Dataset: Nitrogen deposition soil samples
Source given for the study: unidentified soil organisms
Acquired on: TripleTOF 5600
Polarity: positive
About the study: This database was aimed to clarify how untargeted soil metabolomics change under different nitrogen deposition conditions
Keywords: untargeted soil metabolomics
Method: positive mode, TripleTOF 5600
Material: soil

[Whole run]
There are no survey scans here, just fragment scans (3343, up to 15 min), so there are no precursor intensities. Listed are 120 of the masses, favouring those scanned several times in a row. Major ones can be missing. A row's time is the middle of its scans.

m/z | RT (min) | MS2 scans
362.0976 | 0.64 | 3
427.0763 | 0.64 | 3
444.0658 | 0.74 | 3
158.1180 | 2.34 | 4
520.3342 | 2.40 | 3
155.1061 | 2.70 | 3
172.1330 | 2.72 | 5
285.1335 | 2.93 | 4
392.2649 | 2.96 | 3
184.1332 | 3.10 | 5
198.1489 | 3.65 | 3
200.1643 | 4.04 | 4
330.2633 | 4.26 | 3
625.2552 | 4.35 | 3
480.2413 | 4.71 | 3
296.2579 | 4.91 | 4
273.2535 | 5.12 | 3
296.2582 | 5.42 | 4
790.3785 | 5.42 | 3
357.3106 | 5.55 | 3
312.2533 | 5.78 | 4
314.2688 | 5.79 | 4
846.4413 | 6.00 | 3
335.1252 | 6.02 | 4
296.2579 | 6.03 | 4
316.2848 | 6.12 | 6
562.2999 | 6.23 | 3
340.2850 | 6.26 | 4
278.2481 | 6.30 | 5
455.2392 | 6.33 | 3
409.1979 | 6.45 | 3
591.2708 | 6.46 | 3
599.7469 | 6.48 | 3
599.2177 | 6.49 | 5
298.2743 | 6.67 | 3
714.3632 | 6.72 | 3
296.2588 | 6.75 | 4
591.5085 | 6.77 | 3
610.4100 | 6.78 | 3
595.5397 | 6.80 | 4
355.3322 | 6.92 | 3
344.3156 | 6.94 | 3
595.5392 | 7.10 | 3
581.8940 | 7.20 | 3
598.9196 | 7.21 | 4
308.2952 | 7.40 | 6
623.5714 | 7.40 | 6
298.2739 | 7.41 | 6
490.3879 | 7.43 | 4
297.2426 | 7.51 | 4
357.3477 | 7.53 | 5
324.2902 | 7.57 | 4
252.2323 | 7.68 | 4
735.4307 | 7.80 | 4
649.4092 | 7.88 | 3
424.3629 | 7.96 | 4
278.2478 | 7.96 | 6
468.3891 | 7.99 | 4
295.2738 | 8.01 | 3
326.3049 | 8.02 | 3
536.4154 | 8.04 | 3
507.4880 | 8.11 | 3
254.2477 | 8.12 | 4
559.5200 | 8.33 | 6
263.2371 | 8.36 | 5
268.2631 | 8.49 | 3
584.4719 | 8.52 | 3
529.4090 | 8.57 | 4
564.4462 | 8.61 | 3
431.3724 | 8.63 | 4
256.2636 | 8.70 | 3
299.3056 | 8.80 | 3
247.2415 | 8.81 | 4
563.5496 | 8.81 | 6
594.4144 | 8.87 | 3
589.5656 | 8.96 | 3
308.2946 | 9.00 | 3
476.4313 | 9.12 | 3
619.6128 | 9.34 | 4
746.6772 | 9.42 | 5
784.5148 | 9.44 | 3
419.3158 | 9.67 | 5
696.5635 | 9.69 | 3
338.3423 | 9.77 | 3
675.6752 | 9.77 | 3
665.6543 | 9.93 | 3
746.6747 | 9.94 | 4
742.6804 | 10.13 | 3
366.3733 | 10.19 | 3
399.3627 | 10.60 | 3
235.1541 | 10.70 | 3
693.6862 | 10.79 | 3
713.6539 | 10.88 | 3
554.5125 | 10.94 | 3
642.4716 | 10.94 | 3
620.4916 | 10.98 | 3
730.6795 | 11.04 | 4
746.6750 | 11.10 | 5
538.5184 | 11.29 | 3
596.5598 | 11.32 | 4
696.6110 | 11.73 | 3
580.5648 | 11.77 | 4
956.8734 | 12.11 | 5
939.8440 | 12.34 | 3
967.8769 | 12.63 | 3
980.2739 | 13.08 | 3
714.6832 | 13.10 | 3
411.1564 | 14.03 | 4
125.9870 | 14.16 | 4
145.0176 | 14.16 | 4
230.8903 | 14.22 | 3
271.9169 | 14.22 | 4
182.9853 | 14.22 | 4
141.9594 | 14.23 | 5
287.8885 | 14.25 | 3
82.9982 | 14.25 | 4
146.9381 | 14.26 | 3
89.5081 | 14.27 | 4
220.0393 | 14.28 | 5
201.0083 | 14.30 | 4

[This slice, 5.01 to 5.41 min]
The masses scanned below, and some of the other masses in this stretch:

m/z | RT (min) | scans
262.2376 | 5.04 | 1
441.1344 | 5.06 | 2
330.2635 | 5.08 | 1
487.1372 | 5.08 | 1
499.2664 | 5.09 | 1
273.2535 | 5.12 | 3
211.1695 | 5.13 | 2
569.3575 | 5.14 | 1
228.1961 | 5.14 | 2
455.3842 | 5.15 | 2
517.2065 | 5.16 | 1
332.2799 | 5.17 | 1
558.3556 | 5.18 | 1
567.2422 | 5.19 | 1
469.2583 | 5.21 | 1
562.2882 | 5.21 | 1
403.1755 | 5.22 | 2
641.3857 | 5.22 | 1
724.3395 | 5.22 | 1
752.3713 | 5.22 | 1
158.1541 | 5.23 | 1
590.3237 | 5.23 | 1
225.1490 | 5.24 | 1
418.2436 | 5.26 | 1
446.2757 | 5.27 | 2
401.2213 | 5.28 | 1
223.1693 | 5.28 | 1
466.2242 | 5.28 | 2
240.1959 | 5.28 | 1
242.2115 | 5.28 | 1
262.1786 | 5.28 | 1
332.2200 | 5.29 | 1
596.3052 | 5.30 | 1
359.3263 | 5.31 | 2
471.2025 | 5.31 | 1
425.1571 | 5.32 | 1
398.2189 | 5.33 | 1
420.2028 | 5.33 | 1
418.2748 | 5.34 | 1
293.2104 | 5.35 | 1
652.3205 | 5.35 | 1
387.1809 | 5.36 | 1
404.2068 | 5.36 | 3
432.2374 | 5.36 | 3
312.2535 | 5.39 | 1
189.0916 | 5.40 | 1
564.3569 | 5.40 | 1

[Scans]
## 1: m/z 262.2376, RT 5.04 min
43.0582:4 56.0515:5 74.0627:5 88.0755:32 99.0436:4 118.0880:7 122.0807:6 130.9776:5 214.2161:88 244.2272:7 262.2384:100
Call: C14H32NO3+; most likely C14H31NO3 as [M+H]+. No structure assigned. This scan alone may not settle the call. (p = 0.76).
Possible structures for C14H31NO3 [M+H]+ (probability):
- N,N-bis(2-hydroxyethyl)decan-1-amine oxide, CCCCCCCCCC[N+]([O-])(CCO)CCO, p=31%
- something else, p=69%

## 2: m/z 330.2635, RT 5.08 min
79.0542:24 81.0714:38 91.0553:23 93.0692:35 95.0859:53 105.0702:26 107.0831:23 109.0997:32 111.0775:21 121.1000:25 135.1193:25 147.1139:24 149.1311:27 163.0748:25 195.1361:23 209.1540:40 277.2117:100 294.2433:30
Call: Mass differences fit 2 H2O to 294.2433. Assigned product ions: 294.2433 C18H32NO2+, 163.0748 C10H11O2+, 105.0702 C8H9+, 95.0859 C7H11+, 93.0692 C7H9+, 79.0542 C6H7+. Tentative composition C18H36NO4+. Some main peaks are unassigned, so the spectrum may be mixed.

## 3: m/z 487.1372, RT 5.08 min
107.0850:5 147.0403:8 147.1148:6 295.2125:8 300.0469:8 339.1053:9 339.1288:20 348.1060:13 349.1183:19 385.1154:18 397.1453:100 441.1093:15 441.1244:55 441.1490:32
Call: Tentative formulas, best first: C20H27N2O10S+, score 0.08.

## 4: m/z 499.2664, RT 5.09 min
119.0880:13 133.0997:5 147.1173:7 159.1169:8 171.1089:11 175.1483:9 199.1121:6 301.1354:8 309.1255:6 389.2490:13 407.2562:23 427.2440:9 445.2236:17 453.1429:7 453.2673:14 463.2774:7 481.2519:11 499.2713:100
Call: By mass alone: 159.1169 C12H15+, 147.1173 C11H15+.

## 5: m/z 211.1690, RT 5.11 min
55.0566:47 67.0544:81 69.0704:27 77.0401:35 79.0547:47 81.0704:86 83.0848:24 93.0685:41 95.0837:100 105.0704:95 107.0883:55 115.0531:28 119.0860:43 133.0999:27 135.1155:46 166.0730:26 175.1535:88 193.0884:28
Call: Ion formula C13H23O2+; adduct and structure open. This scan alone may not settle the call.

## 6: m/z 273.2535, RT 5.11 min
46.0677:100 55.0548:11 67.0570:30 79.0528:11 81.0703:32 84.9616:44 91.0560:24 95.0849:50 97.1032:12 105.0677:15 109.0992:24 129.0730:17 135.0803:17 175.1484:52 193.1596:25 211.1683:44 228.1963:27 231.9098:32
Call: Mass differences fit C2H7N to 228.1963. By mass alone: 95.0849 C7H11+, 55.0548 C4H7+.

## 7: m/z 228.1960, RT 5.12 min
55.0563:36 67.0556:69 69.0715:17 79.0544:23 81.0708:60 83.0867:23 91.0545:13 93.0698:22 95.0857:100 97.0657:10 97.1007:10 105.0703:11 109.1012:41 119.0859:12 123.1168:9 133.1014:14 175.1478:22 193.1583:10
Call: Ion formula C13H26NO2+; adduct and structure open. (p = 1.00)

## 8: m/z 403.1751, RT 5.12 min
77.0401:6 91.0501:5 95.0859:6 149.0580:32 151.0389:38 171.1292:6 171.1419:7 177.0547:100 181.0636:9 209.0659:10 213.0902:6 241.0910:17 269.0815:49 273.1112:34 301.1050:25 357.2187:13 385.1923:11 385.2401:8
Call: Assigned ions: 273.1112 C16H17O4+, 269.0815 C16H13O4+, 177.0547 C10H9O3+, 151.0389 C8H7O3+. Tentative composition C22H27O7+. (p = 0.85)

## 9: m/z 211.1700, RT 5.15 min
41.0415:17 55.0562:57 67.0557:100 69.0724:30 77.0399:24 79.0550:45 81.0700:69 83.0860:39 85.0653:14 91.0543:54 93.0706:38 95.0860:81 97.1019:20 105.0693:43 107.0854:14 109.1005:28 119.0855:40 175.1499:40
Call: Mass differences fit 2 H2O to 175.1499. Fragment formulas: 105.0693 C8H9+, 95.0860 C7H11+, 91.0543 C7H7+, 83.0860 C6H11+, 81.0700 C6H9+, 79.0550 C6H7+. Ion formula C13H23O2+; adduct and structure open. (p = 1.00)

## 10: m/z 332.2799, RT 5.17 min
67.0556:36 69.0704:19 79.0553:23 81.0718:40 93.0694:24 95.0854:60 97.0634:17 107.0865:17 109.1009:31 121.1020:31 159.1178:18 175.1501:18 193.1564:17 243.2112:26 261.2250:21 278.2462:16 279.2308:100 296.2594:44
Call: Assigned product ions: 279.2308 C18H31O2+, 95.0854 C7H11+. Ion formula C18H38NO4+; adduct and structure open. (p = 1.00) Class: Fatty Acyls.

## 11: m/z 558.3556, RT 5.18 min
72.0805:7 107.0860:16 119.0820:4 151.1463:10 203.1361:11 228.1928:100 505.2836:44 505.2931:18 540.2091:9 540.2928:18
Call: By mass alone: 107.0860 C8H11+, 72.0805 C4H10N+.

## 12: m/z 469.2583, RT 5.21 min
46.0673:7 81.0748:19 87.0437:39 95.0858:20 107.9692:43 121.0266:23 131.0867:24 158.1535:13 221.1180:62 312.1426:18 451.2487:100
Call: Mass differences fit H2O to 451.2487. By mass alone: 131.0867 C10H11+, 95.0858 C7H11+, 87.0437 C4H7O2+.

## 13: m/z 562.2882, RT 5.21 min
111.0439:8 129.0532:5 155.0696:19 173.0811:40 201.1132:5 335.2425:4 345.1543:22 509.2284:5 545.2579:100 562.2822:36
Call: Fragments: 545.2579 C26H41O12+, 345.1543 C16H25O8+, 173.0811 C8H13O4+, 155.0696 C8H11O3+. Tentative composition C26H44NO12+. (p = 0.69)

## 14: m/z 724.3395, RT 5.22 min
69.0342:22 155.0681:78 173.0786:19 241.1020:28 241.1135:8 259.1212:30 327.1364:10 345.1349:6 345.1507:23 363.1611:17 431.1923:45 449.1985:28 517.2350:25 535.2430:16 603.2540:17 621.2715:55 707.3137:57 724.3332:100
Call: Mass differences fit NH3 to 707.3137. By mass alone: 69.0342 C4H5O+. Tentative formulas, best first: C38H50N3O11+, score 0.10.

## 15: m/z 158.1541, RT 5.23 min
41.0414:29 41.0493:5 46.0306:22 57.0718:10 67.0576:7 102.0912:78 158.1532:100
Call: Mass differences fit C4H8 to 102.0912. C9H20NO+; most likely C9H19NO as [M+H]+. No structure assigned. This scan alone may not settle the call. (p = 0.83).
Possible structures for C9H19NO [M+H]+ (probability):
- N,N-dibutylformamide, CCCCN(C=O)CCCC, p=40%
- something else, p=60%

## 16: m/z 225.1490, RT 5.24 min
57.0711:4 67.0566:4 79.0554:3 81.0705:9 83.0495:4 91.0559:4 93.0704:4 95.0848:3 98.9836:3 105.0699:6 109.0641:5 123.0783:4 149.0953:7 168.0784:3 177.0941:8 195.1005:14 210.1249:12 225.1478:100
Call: Peaks explained: 195.1005 C11H15O3+, 81.0705 C6H9+. C13H21O3+; most likely C13H20O3 as [M+H]+. No structure assigned. (p = 0.97)

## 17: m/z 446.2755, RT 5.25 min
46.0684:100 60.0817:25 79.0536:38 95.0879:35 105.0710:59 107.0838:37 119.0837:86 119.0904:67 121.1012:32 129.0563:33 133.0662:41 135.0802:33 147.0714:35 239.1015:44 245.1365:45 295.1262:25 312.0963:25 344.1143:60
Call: By mass alone: 121.1012 C9H13+, 105.0710 C8H9+, 79.0536 C6H7+, 60.0817 C3H10N+.

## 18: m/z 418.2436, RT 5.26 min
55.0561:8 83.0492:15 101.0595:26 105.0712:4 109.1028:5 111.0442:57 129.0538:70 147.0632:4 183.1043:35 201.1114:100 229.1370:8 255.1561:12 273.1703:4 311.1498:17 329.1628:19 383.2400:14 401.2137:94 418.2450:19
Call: Assigned product ions: 273.1703 C14H25O5+, 201.1114 C10H17O4+, 129.0538 C6H9O3+, 111.0442 C6H7O2+, 101.0595 C5H9O2+, 83.0492 C5H7O+. Ion formula C20H36NO8+; adduct and structure open. (p = 1.00)

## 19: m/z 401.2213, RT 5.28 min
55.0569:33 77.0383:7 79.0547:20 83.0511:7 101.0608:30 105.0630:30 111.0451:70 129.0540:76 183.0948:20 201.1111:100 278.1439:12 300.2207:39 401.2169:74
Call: By mass alone: 111.0451 C6H7O2+, 101.0608 C5H9O2+, 79.0547 C6H7+, 77.0383 C6H5+.

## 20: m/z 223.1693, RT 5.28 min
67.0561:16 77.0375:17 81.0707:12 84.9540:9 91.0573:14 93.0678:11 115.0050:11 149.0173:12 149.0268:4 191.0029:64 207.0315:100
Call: Tentative composition C14H23O2+. This scan alone may not settle the call. Some main peaks are unassigned, so the spectrum may be mixed.

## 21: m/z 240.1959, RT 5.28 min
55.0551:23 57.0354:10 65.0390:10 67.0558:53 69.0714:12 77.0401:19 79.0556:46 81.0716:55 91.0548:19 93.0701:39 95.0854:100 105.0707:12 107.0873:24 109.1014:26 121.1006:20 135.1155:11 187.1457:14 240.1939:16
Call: Tentative composition C14H26NO2+. Another ion of the same compound would help confirm this. (p = 0.78)

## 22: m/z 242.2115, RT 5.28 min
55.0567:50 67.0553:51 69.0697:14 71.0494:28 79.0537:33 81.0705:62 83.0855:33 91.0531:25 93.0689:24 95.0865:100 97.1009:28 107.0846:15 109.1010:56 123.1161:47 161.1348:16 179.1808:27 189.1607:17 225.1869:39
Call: Peaks explained: 123.1161 C9H15+, 109.1010 C8H13+, 95.0865 C7H11+, 81.0705 C6H9+, 79.0537 C6H7+, 67.0553 C5H7+. Ion formula C14H28NO2+; adduct and structure open. (p = 0.97)

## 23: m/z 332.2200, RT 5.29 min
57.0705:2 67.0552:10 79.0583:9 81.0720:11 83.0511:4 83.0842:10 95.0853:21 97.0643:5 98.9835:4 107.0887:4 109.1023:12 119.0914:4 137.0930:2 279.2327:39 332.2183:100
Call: Ion formula C18H31NNaO3+; adduct and structure open. Another ion of the same compound would help confirm this. (p = 0.95)

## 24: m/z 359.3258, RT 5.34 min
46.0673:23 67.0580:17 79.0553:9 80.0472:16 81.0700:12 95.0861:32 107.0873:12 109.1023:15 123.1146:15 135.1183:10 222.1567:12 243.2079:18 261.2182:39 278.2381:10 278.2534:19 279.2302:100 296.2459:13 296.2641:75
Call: By mass alone: 109.1023 C8H13+, 95.0861 C7H11+, 81.0700 C6H9+, 79.0553 C6H7+.

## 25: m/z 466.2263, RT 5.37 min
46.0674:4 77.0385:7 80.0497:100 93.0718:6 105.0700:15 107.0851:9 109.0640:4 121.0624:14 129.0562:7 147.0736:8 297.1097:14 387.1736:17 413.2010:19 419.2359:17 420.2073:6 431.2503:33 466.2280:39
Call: By mass alone: 107.0851 C8H11+, 105.0700 C8H9+, 80.0497 C5H6N+, 77.0385 C6H5+.

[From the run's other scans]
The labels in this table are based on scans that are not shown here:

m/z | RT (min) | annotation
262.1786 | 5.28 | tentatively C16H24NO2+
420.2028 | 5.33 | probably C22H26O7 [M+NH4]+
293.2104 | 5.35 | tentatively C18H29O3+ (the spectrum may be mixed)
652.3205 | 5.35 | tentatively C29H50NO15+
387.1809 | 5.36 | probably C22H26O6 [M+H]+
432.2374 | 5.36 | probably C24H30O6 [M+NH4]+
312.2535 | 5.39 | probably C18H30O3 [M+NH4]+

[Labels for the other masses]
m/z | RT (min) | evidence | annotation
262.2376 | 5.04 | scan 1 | probably C14H31NO3 [M+H]+
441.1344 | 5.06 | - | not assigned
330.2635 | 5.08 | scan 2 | tentatively C18H36NO4+ (the spectrum may be mixed)
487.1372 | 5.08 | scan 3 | not assigned
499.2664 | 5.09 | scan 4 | not assigned
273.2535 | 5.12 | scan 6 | not assigned
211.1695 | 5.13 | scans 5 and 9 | probably C13H23O2+
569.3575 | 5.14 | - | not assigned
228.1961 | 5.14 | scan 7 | C13H26NO2+
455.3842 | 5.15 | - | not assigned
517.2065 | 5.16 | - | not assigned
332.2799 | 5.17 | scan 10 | C18H38NO4+
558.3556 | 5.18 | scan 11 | not assigned
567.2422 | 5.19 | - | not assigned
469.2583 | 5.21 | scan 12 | not assigned
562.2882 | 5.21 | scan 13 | tentatively C26H44NO12+
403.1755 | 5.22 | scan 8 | tentatively C22H27O7+
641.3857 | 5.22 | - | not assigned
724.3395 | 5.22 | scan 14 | not assigned
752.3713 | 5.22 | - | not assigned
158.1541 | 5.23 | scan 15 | probably C9H19NO [M+H]+
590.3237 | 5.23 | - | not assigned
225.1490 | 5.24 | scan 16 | probably C13H20O3 [M+H]+
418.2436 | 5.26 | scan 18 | C20H36NO8+
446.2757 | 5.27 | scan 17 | not assigned
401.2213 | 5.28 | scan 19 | not assigned
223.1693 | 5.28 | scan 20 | tentatively C14H23O2+ (the spectrum may be mixed)
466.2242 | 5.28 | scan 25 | not assigned
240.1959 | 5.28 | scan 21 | tentatively C14H26NO2+
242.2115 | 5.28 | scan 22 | C14H28NO2+
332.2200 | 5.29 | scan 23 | probably C18H31NNaO3+
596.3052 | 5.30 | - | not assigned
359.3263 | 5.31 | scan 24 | not assigned
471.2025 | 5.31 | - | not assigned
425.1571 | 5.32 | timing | probably [M+Na]+ of the molecule that gives 420.2028 (C22H26O7)
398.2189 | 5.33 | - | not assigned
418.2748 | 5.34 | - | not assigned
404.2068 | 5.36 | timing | probably [M+NH4]+ of the molecule that gives 387.1809 (C22H26O6)
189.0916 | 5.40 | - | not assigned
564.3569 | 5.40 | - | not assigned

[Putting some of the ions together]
- At 5.33 min, 2 masses probably come from one molecule, C22H26O7: 420.2028 [M+NH4]+ and 425.1571 [M+Na]+.
- At 5.36 min, 2 masses probably come from one molecule, C22H26O6: 387.1809 [M+H]+ and 404.2068 [M+NH4]+.